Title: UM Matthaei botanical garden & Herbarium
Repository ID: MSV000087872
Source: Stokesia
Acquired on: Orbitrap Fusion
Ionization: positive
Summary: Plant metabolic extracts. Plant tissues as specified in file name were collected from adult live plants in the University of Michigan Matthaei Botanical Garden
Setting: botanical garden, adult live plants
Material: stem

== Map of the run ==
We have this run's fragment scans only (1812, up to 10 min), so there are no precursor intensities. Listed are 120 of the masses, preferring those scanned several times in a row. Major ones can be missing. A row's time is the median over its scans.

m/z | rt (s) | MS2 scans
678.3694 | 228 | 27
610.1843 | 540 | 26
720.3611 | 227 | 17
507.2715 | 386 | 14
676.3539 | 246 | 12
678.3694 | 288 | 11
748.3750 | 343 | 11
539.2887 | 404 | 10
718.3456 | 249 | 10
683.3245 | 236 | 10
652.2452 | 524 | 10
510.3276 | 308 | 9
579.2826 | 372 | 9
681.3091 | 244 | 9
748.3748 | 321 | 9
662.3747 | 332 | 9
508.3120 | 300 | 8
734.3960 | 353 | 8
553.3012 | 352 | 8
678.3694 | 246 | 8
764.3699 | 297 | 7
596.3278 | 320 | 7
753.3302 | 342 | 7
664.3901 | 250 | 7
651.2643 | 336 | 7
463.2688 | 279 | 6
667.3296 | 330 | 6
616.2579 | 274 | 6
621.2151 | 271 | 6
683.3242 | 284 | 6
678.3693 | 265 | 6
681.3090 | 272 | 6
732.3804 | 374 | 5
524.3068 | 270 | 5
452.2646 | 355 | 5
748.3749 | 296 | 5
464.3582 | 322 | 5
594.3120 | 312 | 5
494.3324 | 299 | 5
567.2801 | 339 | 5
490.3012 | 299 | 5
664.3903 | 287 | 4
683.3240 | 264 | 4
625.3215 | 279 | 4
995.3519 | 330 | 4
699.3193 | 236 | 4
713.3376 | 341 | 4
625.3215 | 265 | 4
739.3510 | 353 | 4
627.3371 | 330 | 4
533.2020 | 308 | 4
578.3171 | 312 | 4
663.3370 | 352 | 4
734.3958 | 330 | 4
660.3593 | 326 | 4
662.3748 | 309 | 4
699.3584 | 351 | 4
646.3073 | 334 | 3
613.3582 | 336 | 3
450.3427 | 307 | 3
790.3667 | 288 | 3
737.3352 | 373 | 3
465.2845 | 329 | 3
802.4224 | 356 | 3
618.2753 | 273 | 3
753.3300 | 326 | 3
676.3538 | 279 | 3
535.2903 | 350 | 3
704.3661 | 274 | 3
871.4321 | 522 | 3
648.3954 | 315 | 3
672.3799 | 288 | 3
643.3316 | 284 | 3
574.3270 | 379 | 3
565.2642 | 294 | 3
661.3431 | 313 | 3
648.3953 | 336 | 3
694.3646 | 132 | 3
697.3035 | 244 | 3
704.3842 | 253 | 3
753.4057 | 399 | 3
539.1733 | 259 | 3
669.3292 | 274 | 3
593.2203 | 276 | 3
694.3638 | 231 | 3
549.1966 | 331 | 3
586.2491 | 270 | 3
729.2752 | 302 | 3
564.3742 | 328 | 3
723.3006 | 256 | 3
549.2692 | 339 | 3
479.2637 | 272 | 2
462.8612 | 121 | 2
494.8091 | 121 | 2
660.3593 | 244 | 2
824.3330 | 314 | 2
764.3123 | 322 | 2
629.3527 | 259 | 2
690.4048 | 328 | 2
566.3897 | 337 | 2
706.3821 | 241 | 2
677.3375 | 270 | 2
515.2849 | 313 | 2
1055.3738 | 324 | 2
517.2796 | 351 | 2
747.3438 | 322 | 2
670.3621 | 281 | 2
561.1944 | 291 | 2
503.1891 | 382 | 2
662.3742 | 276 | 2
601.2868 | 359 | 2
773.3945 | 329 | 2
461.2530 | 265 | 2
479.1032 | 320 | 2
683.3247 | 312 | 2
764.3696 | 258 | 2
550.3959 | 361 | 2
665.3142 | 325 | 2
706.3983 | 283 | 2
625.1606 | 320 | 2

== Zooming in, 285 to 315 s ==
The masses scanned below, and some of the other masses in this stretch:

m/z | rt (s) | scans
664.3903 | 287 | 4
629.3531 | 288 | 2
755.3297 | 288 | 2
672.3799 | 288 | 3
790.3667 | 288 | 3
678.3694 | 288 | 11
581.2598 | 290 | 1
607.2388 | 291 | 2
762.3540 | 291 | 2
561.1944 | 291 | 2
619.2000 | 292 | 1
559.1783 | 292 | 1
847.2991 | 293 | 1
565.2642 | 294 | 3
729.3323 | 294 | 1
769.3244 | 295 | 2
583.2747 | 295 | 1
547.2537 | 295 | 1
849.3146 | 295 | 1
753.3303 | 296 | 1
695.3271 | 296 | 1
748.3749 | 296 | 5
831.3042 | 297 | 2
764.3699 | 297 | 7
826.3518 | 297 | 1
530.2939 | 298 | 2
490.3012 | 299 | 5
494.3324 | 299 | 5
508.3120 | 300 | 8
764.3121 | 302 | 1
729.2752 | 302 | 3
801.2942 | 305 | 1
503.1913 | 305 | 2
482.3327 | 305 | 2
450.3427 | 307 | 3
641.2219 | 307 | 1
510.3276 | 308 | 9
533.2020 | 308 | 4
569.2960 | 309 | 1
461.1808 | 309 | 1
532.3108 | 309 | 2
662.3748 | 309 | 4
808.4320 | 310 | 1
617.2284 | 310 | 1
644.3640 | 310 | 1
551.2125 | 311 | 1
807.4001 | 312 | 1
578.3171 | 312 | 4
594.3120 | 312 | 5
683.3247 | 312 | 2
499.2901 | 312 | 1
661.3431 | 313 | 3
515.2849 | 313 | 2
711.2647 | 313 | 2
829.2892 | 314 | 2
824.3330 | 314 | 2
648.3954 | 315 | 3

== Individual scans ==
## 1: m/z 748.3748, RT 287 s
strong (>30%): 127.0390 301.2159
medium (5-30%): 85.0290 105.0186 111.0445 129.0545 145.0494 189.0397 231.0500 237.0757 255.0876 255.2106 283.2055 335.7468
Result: Likely formula C35H54O16 ([M+NH4]+, ion C35H58NO16+). Class: Prenol lipids.
Peaks: m/z 85.0290 C4H5O2+ | m/z 105.0186 C3H5O4+ | m/z 111.0445 C6H7O2+ | m/z 127.0390 C6H7O3+ | m/z 129.0545 C6H9O3+ | m/z 145.0494 C6H9O4+ | m/z 189.0397 C7H9O6+ | m/z 231.0500 C9H11O7+ | m/z 237.0757 C12H13O5+ | m/z 255.0876 C12H15O6+ | m/z 255.2106 C19H27+ | m/z 283.2055 C20H27O+ | m/z 301.2159 C20H29O2+

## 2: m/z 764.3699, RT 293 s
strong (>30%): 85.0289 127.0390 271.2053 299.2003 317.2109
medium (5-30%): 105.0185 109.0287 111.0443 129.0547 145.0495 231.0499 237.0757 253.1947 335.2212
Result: Likely formula C35H54O17 ([M+NH4]+, ion C35H58NO17+). Class: Prenol lipids.
Peaks: m/z 85.0289 C4H5O2+ | m/z 105.0185 C3H5O4+ | m/z 109.0287 C6H5O2+ | m/z 111.0443 C6H7O2+ | m/z 127.0390 C6H7O3+ | m/z 129.0547 C6H9O3+ | m/z 145.0495 C6H9O4+ | m/z 231.0499 C9H11O7+ | m/z 237.0757 C12H13O5+ | m/z 253.1947 C19H25+ | m/z 271.2053 C19H27O+ | m/z 299.2003 C20H27O2+ | m/z 317.2109 C20H29O3+ | m/z 335.2212 C20H31O4+

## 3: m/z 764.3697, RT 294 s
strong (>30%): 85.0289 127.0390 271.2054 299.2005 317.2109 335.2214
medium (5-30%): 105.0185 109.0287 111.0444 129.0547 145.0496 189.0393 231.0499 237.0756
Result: Likely formula C35H54O17 ([M+NH4]+, ion C35H58NO17+). Class: Prenol lipids.
Peaks: m/z 85.0289 C4H5O2+ | m/z 105.0185 C3H5O4+ | m/z 109.0287 C6H5O2+ | m/z 111.0444 C6H7O2+ | m/z 127.0390 C6H7O3+ | m/z 129.0547 C6H9O3+ | m/z 145.0496 C6H9O4+ | m/z 189.0393 C7H9O6+ | m/z 231.0499 C9H11O7+ | m/z 237.0756 C12H13O5+ | m/z 271.2054 C19H27O+ | m/z 299.2005 C20H27O2+ | m/z 317.2109 C20H29O3+ | m/z 335.2214 C20H31O4+

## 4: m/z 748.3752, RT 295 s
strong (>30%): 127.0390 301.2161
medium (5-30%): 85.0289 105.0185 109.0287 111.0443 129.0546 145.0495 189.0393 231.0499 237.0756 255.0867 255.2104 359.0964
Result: Likely formula C35H54O16 ([M+NH4]+, ion C35H58NO16+). Class: Prenol lipids.
Peaks: m/z 85.0289 C4H5O2+ | m/z 105.0185 C3H5O4+ | m/z 109.0287 C6H5O2+ | m/z 111.0443 C6H7O2+ | m/z 127.0390 C6H7O3+ | m/z 129.0546 C6H9O3+ | m/z 145.0495 C6H9O4+ | m/z 189.0393 C7H9O6+ | m/z 231.0499 C9H11O7+ | m/z 237.0756 C12H13O5+ | m/z 255.0867 C12H15O6+ | m/z 255.2104 C19H27+ | m/z 301.2161 C20H29O2+ | m/z 359.0964 C15H19O10+

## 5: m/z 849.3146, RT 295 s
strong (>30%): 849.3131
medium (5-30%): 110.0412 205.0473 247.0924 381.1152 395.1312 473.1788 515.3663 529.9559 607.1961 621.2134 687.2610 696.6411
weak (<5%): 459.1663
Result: Likely formula C39H54O19 ([M+Na]+, ion C39H54NaO19+).
Peaks: m/z 205.0473 C9H10NaO4+ | m/z 381.1152 C16H22NaO9+ | m/z 395.1312 C17H24NaO9+ | m/z 459.1663 C24H27O9+ | m/z 621.2134 C28H38NaO14+ | m/z 687.2610 C33H44NaO14+ | m/z 849.3131 C39H54NaO19+ precursor

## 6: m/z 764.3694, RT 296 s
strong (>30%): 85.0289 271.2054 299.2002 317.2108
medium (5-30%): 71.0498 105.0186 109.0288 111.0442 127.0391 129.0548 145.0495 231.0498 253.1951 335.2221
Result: Likely formula C35H54O17 ([M+NH4]+, ion C35H58NO17+). Class: Prenol lipids.
Peaks: m/z 71.0498 C4H7O+ | m/z 85.0289 C4H5O2+ | m/z 105.0186 C3H5O4+ | m/z 109.0288 C6H5O2+ | m/z 111.0442 C6H7O2+ | m/z 127.0391 C6H7O3+ | m/z 129.0548 C6H9O3+ | m/z 145.0495 C6H9O4+ | m/z 231.0498 C9H11O7+ | m/z 253.1951 C19H25+ | m/z 271.2054 C19H27O+ | m/z 299.2002 C20H27O2+ | m/z 317.2108 C20H29O3+ | m/z 335.2221 C20H31O4+

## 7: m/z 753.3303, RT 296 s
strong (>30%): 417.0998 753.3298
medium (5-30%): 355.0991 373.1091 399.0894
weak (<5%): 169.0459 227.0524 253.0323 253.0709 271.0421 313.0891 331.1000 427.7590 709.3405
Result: Comes out with scan 1, and together they fit one molecule, C35H54O16, as [M+NH4]+ there and [M+Na]+ here. That would make the ion C35H54NaO16+.
Peaks: m/z 227.0524 C8H12NaO6+ | m/z 253.0323 C9H10NaO7+ | m/z 253.0709 C12H13O6+ | m/z 271.0421 C9H12NaO8+ | m/z 313.0891 C12H18NaO8+ | m/z 331.1000 C12H20NaO9+ | m/z 355.0991 C14H20NaO9+ | m/z 399.0894 C15H20NaO11+ | m/z 417.0998 C15H22NaO12+ | m/z 709.3405 C34H54NaO14+ loss of CO2 | m/z 753.3298 C35H54NaO16+ precursor

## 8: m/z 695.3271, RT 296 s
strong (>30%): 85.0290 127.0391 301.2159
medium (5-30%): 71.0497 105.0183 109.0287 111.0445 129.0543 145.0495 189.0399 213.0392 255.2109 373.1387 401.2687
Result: Appears at about the same time as scan 1, and together they fit one molecule, C35H54O16, as [M+NH4]+ there and [M+H-2H2O]+ here. That would make the ion C35H51O14+.
Peaks: m/z 71.0497 C4H7O+ | m/z 85.0290 C4H5O2+ | m/z 105.0183 C3H5O4+ | m/z 109.0287 C6H5O2+ | m/z 111.0445 C6H7O2+ | m/z 127.0391 C6H7O3+ | m/z 129.0543 C6H9O3+ | m/z 145.0495 C6H9O4+ | m/z 189.0399 C7H9O6+ | m/z 213.0392 C9H9O6+ | m/z 255.2109 C19H27+ | m/z 301.2159 C20H29O2+ | m/z 401.2687 C25H37O4+

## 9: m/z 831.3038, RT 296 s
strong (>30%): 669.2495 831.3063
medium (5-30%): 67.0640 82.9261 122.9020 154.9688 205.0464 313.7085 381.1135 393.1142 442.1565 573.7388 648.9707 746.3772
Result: Likely formula C39H52O18 ([M+Na]+, ion C39H52NaO18+). Class: Lignan glycosides. This scan alone may not settle the call.
Peaks: m/z 205.0464 C9H10NaO4+ | m/z 381.1135 C25H17O4+ | m/z 669.2495 C33H42NaO13+ | m/z 831.3063 C39H52NaO18+ precursor

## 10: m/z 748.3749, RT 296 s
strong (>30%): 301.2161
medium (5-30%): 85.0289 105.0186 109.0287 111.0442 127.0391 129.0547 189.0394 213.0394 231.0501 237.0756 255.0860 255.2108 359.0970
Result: Likely formula C35H54O16 ([M+NH4]+, ion C35H58NO16+). Class: Prenol lipids.
Peaks: m/z 85.0289 C4H5O2+ | m/z 105.0186 C3H5O4+ | m/z 109.0287 C6H5O2+ | m/z 111.0442 C6H7O2+ | m/z 127.0391 C6H7O3+ | m/z 129.0547 C6H9O3+ | m/z 189.0394 C7H9O6+ | m/z 213.0394 C9H9O6+ | m/z 231.0501 C9H11O7+ | m/z 237.0756 C12H13O5+ | m/z 255.0860 C12H15O6+ | m/z 255.2108 C19H27+ | m/z 301.2161 C20H29O2+ | m/z 359.0970 C15H19O10+

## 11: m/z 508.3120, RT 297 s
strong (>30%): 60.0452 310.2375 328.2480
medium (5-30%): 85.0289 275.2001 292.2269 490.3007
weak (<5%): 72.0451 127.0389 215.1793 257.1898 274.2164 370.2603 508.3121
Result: Composition C24H46NO10+; not identified further. Class: Fatty Acyls.
Peaks: m/z 60.0452 C2H6NO+ | m/z 85.0289 C4H5O2+ | m/z 257.1898 C18H25O+ | m/z 275.2001 C18H27O2+ | m/z 310.2375 C18H32NO3+ | m/z 328.2480 C18H34NO4+ | m/z 490.3007 C24H44NO9+ loss of H2O | m/z 508.3121 C24H46NO10+ precursor

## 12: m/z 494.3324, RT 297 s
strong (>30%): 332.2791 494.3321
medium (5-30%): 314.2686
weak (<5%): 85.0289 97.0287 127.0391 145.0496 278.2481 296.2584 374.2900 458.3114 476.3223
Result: Composition C24H48NO9+; not identified further. Class: Fatty Acyls.
Peaks: m/z 85.0289 C4H5O2+ | m/z 314.2686 C18H36NO3+ | m/z 332.2791 C18H38NO4+ | m/z 494.3321 C24H48NO9+ precursor

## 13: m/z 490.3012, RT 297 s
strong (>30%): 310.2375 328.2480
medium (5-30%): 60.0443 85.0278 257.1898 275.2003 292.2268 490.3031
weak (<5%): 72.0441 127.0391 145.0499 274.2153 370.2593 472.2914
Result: Composition C24H44NO9+; not identified further.
Peaks: m/z 60.0443 C2H6NO+ | m/z 85.0278 C4H5O2+ | m/z 257.1898 C18H25O+ | m/z 292.2268 C18H30NO2+ | m/z 310.2375 C18H32NO3+ | m/z 328.2480 C18H34NO4+ | m/z 490.3031 C24H44NO9+ precursor

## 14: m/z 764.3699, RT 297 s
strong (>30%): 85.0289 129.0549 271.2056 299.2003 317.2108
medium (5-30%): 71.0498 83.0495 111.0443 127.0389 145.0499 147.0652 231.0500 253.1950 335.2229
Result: Likely formula C35H54O17 ([M+NH4]+, ion C35H58NO17+).
Peaks: m/z 71.0498 C4H7O+ | m/z 83.0495 C5H7O+ | m/z 85.0289 C4H5O2+ | m/z 111.0443 C6H7O2+ | m/z 127.0389 C6H7O3+ | m/z 129.0549 C6H9O3+ | m/z 145.0499 C6H9O4+ | m/z 147.0652 C6H11O4+ | m/z 231.0500 C9H11O7+ | m/z 253.1950 C19H25+ | m/z 271.2056 C19H27O+ | m/z 299.2003 C20H27O2+ | m/z 317.2108 C20H29O3+ | m/z 335.2229 C20H31O4+

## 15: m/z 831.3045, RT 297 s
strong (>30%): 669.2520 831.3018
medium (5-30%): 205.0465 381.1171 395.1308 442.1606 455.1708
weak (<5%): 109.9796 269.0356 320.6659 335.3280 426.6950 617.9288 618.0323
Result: Likely formula C39H52O18 ([M+Na]+, ion C39H52NaO18+). Class: Lignan glycosides.
Peaks: m/z 205.0465 C9H10NaO4+ | m/z 395.1308 C17H24NaO9+ | m/z 455.1708 C25H27O8+ | m/z 669.2520 C33H42NaO13+ | m/z 831.3018 C39H52NaO18+ precursor
Candidates for C39H52O18 [M+Na]+, with the chance of each: COc1cc(CC2COC(c3cc(OC)c(OC(CO)C(O)c4cc(OC)c(OC5OC(CO)C(O)C(O)C5O)c(OC)c4)c(OC)c3)C2CO)cc(OC)c1O (in silico): 0.07 | COc1cc(C(O)C(CO)Oc2c(OC)cc(C3OCC(Cc4cc(OC)c(OC5OC(CO)C(O)C(O)C5O)c(OC)c4)C3CO)cc2OC)cc(OC)c1O (in silico): 0.04 | none of these: 0.89

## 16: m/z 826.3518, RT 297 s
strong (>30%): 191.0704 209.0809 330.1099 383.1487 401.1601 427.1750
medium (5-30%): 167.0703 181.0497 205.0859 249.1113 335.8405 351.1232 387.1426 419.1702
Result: Appears at about the same time as scan 9, and the two masses fit one molecule, C39H52O18, as [M+Na]+ there and [M+NH4]+ here. So this ion is probably C39H56NO18+.
Peaks: m/z 167.0703 C9H11O3+ | m/z 181.0497 C9H9O4+ | m/z 191.0704 C11H11O3+ | m/z 205.0859 C12H13O3+ | m/z 209.0809 C11H13O4+ | m/z 249.1113 C14H17O4+ | m/z 330.1099 C18H18O6+• | m/z 351.1232 C21H19O5+ | m/z 383.1487 C22H23O6+ | m/z 387.1426 C21H23O7+ | m/z 401.1601 C22H25O7+ | m/z 419.1702 C22H27O8+ | m/z 427.1750 C24H27O7+

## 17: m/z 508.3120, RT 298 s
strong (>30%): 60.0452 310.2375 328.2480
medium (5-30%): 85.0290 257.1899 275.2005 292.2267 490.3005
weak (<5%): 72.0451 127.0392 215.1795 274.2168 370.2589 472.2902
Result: Likely formula C24H45NO10 ([M+H]+, ion C24H46NO10+). Class: Fatty Acyls.
Peaks: m/z 60.0452 C2H6NO+ | m/z 85.0290 C4H5O2+ | m/z 257.1899 C18H25O+ | m/z 275.2005 C18H27O2+ | m/z 310.2375 C18H32NO3+ | m/z 328.2480 C18H34NO4+ | m/z 370.2589 C20H36NO5+ | m/z 490.3005 C24H44NO9+ loss of H2O

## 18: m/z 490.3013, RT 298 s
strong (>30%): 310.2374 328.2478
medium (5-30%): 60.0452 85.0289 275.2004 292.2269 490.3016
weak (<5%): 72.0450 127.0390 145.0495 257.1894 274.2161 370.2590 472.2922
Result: Elutes with scan 17, and the two masses fit one molecule, C24H45NO10, as [M+H]+ there and [M+H-H2O]+ here. That would make the ion C24H44NO9+.
Peaks: m/z 60.0452 C2H6NO+ | m/z 85.0289 C4H5O2+ | m/z 257.1894 C18H25O+ | m/z 292.2269 C18H30NO2+ | m/z 310.2374 C18H32NO3+ | m/z 328.2478 C18H34NO4+ | m/z 370.2590 C20H36NO5+ | m/z 490.3016 C24H44NO9+ precursor

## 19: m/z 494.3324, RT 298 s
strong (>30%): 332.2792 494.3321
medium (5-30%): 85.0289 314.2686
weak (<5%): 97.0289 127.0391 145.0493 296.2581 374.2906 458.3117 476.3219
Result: Likely formula C24H47NO9 ([M+H]+, ion C24H48NO9+). Class: Fatty Acyls.
Peaks: m/z 85.0289 C4H5O2+ | m/z 314.2686 C18H36NO3+ | m/z 332.2792 C18H38NO4+ | m/z 494.3321 C24H48NO9+ precursor

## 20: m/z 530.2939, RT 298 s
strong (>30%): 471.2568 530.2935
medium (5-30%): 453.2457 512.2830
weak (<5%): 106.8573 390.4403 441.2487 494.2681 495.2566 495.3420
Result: Elutes with scan 17, and the two masses fit one molecule, C24H45NO10, as [M+H]+ there and [M+Na]+ here. Going by this scan only: Tentative composition C26H44NO10+. This scan alone may not settle the call.

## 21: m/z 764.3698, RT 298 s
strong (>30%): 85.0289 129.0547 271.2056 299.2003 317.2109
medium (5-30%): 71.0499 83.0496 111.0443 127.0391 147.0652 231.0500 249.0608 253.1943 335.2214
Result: Likely formula C35H54O17 ([M+NH4]+, ion C35H58NO17+).
Peaks: m/z 71.0499 C4H7O+ | m/z 83.0496 C5H7O+ | m/z 85.0289 C4H5O2+ | m/z 111.0443 C6H7O2+ | m/z 127.0391 C6H7O3+ | m/z 129.0547 C6H9O3+ | m/z 147.0652 C6H11O4+ | m/z 231.0500 C9H11O7+ | m/z 249.0608 C9H13O8+ | m/z 253.1943 C19H25+ | m/z 271.2056 C19H27O+ | m/z 299.2003 C20H27O2+ | m/z 317.2109 C20H29O3+ | m/z 335.2214 C20H31O4+

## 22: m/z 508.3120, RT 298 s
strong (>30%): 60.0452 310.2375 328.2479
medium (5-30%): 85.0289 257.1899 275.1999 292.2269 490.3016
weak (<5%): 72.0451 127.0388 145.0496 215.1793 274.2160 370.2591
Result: Composition C24H46NO10+; not identified further. Class: Fatty Acyls.
Peaks: m/z 60.0452 C2H6NO+ | m/z 85.0289 C4H5O2+ | m/z 257.1899 C18H25O+ | m/z 275.1999 C18H27O2+ | m/z 310.2375 C18H32NO3+ | m/z 328.2479 C18H34NO4+ | m/z 370.2591 C20H36NO5+ | m/z 490.3016 C24H44NO9+ loss of H2O

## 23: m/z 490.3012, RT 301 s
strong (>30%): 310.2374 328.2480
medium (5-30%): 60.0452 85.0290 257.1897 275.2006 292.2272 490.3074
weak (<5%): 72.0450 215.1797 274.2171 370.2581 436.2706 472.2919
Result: Elutes with scan 17, and together they fit one molecule, C24H45NO10, as [M+H]+ there and [M+H-H2O]+ here. That would make the ion C24H44NO9+.
Peaks: m/z 60.0452 C2H6NO+ | m/z 72.0450 C3H6NO+ | m/z 85.0290 C4H5O2+ | m/z 257.1897 C18H25O+ | m/z 292.2272 C18H30NO2+ | m/z 310.2374 C18H32NO3+ | m/z 328.2480 C18H34NO4+ | m/z 490.3074 C24H44NO9+ precursor

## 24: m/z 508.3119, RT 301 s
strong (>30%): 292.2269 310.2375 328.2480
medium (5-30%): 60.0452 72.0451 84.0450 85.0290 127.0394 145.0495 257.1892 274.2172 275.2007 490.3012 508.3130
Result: Composition C24H46NO10+; not identified further. Class: Fatty Acyls.
Peaks: m/z 60.0452 C2H6NO+ | m/z 72.0451 C3H6NO+ | m/z 84.0450 C4H6NO+ | m/z 85.0290 C4H5O2+ | m/z 127.0394 C6H7O3+ | m/z 145.0495 C6H9O4+ | m/z 257.1892 C18H25O+ | m/z 274.2172 C18H28NO+ | m/z 275.2007 C18H27O2+ | m/z 310.2375 C18H32NO3+ | m/z 328.2480 C18H34NO4+ | m/z 490.3012 C24H44NO9+ loss of H2O | m/z 508.3130 C24H46NO10+ precursor

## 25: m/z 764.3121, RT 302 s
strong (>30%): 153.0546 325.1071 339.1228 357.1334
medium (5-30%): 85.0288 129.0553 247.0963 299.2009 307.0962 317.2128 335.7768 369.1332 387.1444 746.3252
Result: Likely formula C37H46O16 ([M+NH4]+, ion C37H50NO16+).
Peaks: m/z 85.0288 C4H5O2+ | m/z 129.0553 C6H9O3+ | m/z 153.0546 C8H9O3+ | m/z 247.0963 C14H15O4+ | m/z 299.2009 C20H27O2+ | m/z 307.0962 C19H15O4+ | m/z 317.2128 C20H29O3+ | m/z 325.1071 C19H17O5+ | m/z 339.1228 C20H19O5+ | m/z 357.1334 C20H21O6+ | m/z 369.1332 C21H21O6+ | m/z 387.1444 C21H23O7+
Candidates for C37H46O16 [M+NH4]+, with the chance of each: COc1cc(C(O)C(CO)Oc2c(OC)cc(C3Oc4c(OC)cc(C=CCO)cc4C3COC3OC(CO)C(O)C(O)C3O)cc2OC)ccc1O: 0.12 | COc1cc(C(O)C(CO)Oc2c(OC)cc(C3Oc4c(OC)cc(C=CCO)cc4C3CO)cc2OC)ccc1OC1OC(CO)C(O)C(O)C1O (in silico): 0.03 | none of these: 0.85

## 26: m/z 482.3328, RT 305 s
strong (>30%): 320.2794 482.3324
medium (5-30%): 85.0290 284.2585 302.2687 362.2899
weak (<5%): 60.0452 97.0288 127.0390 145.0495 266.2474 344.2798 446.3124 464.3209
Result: Likely formula C23H47NO9 ([M+H]+, ion C23H48NO9+).
Peaks: m/z 85.0290 C4H5O2+ | m/z 284.2585 C17H34NO2+ | m/z 302.2687 C17H36NO3+ | m/z 320.2794 C17H38NO4+ | m/z 362.2899 C19H40NO5+ | m/z 482.3324 C23H48NO9+ precursor

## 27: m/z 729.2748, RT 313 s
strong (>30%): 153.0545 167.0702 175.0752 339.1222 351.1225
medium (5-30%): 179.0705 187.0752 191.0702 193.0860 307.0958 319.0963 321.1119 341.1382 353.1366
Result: Comes out with scan 25, and together they fit one molecule, C37H46O16, as [M+NH4]+ there and [M+H-H2O]+ here. So this ion is probably C37H45O15+.
Peaks: m/z 153.0545 C8H9O3+ | m/z 167.0702 C9H11O3+ | m/z 175.0752 C11H11O2+ | m/z 179.0705 C10H11O3+ | m/z 187.0752 C12H11O2+ | m/z 191.0702 C11H11O3+ | m/z 193.0860 C11H13O3+ | m/z 307.0958 C19H15O4+ | m/z 319.0963 C20H15O4+ | m/z 321.1119 C20H17O4+ | m/z 339.1222 C20H19O5+ | m/z 341.1382 C20H21O5+ | m/z 351.1225 C21H19O5+

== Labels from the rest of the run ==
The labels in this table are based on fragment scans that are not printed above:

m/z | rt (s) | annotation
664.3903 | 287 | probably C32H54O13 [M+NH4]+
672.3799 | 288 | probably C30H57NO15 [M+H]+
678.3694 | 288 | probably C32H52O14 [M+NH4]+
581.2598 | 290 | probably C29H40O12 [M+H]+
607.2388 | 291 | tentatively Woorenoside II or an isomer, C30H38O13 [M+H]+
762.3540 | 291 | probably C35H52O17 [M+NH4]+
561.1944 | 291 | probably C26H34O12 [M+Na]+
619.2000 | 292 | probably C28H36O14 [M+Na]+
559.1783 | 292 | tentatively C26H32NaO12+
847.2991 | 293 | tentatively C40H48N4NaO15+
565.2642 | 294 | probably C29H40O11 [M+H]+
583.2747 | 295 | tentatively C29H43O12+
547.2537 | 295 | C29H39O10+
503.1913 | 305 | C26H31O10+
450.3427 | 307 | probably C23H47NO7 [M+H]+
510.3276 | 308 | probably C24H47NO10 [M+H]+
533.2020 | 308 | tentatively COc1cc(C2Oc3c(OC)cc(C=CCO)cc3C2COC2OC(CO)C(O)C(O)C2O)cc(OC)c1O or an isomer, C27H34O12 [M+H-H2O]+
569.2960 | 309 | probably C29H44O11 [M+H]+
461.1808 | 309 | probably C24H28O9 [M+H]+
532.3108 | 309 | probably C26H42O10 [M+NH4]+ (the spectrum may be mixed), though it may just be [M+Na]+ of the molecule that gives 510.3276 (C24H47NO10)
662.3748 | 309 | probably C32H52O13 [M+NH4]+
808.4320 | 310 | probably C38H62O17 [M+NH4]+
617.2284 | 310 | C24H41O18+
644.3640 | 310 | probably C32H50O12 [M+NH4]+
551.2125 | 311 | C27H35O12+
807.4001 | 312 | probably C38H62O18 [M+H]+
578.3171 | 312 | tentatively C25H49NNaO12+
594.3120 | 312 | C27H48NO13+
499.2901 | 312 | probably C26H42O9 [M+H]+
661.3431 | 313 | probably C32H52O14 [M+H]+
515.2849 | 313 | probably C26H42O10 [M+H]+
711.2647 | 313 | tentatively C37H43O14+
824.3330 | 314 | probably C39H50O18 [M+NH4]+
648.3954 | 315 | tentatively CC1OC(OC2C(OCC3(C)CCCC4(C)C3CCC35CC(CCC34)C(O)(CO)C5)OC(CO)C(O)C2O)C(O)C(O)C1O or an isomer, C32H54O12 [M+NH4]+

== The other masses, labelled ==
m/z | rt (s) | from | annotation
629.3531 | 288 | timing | probably [M+H-H2O]+ of the molecule that gives 664.3903 (C32H54O13)
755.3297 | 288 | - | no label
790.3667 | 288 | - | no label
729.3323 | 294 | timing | probably [M+H-H2O]+ of the molecule that gives 764.3699 (C35H54O17)
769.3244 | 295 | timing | probably [M+Na]+ of the molecule that gives 764.3699 (C35H54O17)
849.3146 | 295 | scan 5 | probably C39H54O19 [M+Na]+
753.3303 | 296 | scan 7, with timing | probably [M+Na]+ of the molecule that gives 748.3749 (C35H54O16)
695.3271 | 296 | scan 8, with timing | probably [M+H-2H2O]+ of the molecule that gives 748.3749 (C35H54O16)
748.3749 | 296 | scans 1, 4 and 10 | probably C35H54O16 [M+NH4]+
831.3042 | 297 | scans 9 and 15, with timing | probably [M+Na]+ of the molecule that gives 826.3518 (C39H52O18)
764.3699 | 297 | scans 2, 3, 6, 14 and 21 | probably C35H54O17 [M+NH4]+
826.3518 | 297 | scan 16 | probably C39H52O18 [M+NH4]+
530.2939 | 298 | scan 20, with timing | tentatively C26H44NO10+, though it may just be [M+Na]+ of the molecule that gives 508.3120 (C24H45NO10)
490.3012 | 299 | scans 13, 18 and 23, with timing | probably [M+H-H2O]+ of the molecule that gives 508.3120 (C24H45NO10)
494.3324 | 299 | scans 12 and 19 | probably C24H47NO9 [M+H]+
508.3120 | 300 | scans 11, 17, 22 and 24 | probably C24H45NO10 [M+H]+
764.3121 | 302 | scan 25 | probably C37H46O16 [M+NH4]+
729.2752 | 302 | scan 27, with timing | probably [M+H-H2O]+ of the molecule that gives 764.3121 (C37H46O16)
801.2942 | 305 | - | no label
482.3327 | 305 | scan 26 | probably C23H47NO9 [M+H]+
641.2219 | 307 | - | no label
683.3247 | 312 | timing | probably [M+Na]+ of the molecule that gives 661.3431 (C32H52O14)
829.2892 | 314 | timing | probably [M+Na]+ of the molecule that gives 824.3330 (C39H50O18)

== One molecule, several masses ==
- At 287 s, 2 masses probably come from one molecule, C32H54O13: 664.3903 [M+NH4]+ and 629.3531 [M+H-H2O]+.
- At 296 s, 3 masses probably come from one molecule, C35H54O16: 748.3749 [M+NH4]+, 753.3303 [M+Na]+ and 695.3271 [M+H-2H2O]+.
- At 297 s, 3 masses probably come from one molecule, C35H54O17: 764.3699 [M+NH4]+, 769.3244 [M+Na]+ and 729.3323 [M+H-H2O]+.
- At 297 s, 2 masses probably come from one molecule, C39H52O18: 826.3518 [M+NH4]+ and 831.3042 [M+Na]+.
- At 300 s, 2 masses probably come from one molecule, C24H45NO10: 508.3120 [M+H]+ and 490.3012 [M+H-H2O]+.
- At 302 s, 2 masses probably come from one molecule, C37H46O16: 764.3121 [M+NH4]+ and 729.2752 [M+H-H2O]+.
- At 313 s, 2 masses probably come from one molecule, C32H52O14: 661.3431 [M+H]+ and 683.3247 [M+Na]+.
- At 314 s, 2 masses probably come from one molecule, C39H50O18: 824.3330 [M+NH4]+ and 829.2892 [M+Na]+.